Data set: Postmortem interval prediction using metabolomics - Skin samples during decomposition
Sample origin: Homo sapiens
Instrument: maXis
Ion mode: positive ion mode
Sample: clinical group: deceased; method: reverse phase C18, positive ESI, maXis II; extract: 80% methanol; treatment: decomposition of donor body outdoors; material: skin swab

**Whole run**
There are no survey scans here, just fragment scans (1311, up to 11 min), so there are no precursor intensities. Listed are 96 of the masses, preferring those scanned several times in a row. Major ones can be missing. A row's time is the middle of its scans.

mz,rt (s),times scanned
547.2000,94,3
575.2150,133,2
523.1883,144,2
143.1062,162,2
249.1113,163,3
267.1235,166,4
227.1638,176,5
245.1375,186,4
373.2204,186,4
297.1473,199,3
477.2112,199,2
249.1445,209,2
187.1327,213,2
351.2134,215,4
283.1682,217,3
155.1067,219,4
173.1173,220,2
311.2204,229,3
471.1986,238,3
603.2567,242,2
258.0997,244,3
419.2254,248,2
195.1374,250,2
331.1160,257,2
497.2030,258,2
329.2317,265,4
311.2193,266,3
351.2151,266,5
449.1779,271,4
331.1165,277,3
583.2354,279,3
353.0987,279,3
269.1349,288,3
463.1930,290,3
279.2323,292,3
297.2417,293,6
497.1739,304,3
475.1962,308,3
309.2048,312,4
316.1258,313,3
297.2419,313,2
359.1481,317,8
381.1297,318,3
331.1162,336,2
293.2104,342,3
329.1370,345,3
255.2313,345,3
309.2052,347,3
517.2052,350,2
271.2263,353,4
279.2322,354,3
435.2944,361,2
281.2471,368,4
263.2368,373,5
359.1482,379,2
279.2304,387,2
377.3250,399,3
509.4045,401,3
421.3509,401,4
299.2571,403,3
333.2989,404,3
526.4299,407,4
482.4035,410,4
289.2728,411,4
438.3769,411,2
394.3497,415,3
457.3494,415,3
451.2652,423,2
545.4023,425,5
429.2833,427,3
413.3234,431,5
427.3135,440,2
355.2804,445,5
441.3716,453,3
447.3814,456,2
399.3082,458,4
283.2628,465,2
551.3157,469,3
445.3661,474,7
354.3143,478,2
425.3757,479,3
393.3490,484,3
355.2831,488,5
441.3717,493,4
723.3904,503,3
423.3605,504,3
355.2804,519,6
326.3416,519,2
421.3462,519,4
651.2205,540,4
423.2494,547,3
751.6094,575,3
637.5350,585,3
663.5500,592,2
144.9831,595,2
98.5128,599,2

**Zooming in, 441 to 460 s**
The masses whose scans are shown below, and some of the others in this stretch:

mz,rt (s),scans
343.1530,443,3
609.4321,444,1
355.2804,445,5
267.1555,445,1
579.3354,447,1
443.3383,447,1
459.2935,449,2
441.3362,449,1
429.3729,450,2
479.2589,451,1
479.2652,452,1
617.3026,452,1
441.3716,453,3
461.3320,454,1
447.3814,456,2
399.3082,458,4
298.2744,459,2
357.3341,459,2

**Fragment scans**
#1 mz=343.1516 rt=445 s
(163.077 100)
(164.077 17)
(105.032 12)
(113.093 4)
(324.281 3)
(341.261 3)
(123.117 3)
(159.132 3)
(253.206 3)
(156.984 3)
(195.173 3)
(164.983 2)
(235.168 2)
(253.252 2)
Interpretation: [M+H]+ of C20H22O5; best candidate, uncertain: Di(propylene glycol) dibenzoate, CC(COCC(C)OC(=O)c1ccccc1)OC(=O)c1ccccc1. A better scan would help confirm this.
Peak assignments:
163.077: C10H11O2+
105.032: C7H5O+
Chance of each structure for C20H22O5 [M+H]+:
Di(propylene glycol) dibenzoate, CC(COCC(C)OC(=O)c1ccccc1)OC(=O)c1ccccc1: 0.52
2-(2-benzoyloxypropoxy)propyl benzoate, CC(COC(=O)c1ccccc1)OCC(C)OC(=O)c1ccccc1: 0.05
3-(2-benzoyloxypropoxy)propyl benzoate, CC(COCCCOC(=O)c1ccccc1)OC(=O)c1ccccc1: 0.03
other: 0.40

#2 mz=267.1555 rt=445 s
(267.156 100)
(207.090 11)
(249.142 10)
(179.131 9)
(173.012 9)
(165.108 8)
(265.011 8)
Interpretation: Tentative composition C15H23O4+. A better scan would help confirm this.

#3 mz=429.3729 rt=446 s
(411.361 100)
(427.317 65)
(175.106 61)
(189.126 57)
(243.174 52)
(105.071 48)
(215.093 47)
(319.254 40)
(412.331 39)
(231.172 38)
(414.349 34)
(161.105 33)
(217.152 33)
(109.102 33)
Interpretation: Tentative composition C29H49O2+.

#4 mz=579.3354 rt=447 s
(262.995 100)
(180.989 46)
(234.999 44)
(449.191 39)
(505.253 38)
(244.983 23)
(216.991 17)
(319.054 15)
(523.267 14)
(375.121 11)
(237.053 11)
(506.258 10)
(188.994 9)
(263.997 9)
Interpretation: Tentative composition C28H52O10P+.
Peak assignments:
523.267: C24H44O10P+ (loss of C4H8)
505.253: C24H42O9P+ (loss of C4H10O)
449.191: C20H34O9P+
244.983: C8H6O7P+
234.999: C7H8O7P+
216.991: C7H6O6P+
188.994: C6H6O5P+
180.989: C4H6O6P+

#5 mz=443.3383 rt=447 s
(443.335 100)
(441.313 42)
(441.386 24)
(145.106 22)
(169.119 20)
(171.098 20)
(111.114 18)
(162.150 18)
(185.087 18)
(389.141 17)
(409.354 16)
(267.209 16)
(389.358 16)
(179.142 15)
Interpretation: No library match. No confident formula. Losses from the precursor: H2S to 409.354. Small ions: 162.150 C8H20NO2+.

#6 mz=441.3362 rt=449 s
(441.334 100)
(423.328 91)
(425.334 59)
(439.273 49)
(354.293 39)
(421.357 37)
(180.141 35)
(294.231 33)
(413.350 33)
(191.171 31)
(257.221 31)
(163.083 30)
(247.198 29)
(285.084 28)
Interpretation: Tentative composition C29H45O3+. Much of the strong signal is not assigned to this ion.

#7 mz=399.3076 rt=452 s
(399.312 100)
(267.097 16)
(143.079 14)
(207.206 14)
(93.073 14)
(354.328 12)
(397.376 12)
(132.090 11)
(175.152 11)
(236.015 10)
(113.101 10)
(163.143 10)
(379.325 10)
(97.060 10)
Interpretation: Tentative composition C23H43O5+. A better scan would help confirm this.

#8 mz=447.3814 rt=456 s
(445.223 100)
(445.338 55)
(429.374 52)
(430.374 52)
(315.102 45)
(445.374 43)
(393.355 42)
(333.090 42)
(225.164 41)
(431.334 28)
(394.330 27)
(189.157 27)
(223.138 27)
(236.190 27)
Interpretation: Tentative composition C29H51O3+. Much of the strong signal is not assigned to this ion.

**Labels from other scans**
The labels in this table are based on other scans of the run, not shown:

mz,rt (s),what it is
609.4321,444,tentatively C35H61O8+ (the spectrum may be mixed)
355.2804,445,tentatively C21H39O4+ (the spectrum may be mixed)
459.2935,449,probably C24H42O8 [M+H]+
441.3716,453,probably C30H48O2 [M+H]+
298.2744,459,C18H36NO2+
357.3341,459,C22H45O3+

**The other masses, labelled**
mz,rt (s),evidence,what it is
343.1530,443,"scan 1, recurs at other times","tentatively Di(propylene glycol) dibenzoate, C20H22O5 [M+H]+, usually a lab contaminant (perhaps background, or a peak's tail)"
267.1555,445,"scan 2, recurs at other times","tentatively C15H23O4+ (perhaps background, or a peak's tail)"
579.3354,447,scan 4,tentatively C28H52O10P+
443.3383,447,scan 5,not assigned
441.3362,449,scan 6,tentatively C29H45O3+ (the spectrum may be mixed)
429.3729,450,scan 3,tentatively C29H49O2+
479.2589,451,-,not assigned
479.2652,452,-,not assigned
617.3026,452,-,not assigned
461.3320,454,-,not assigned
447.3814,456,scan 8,tentatively C29H51O3+ (the spectrum may be mixed)
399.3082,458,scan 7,tentatively C23H43O5+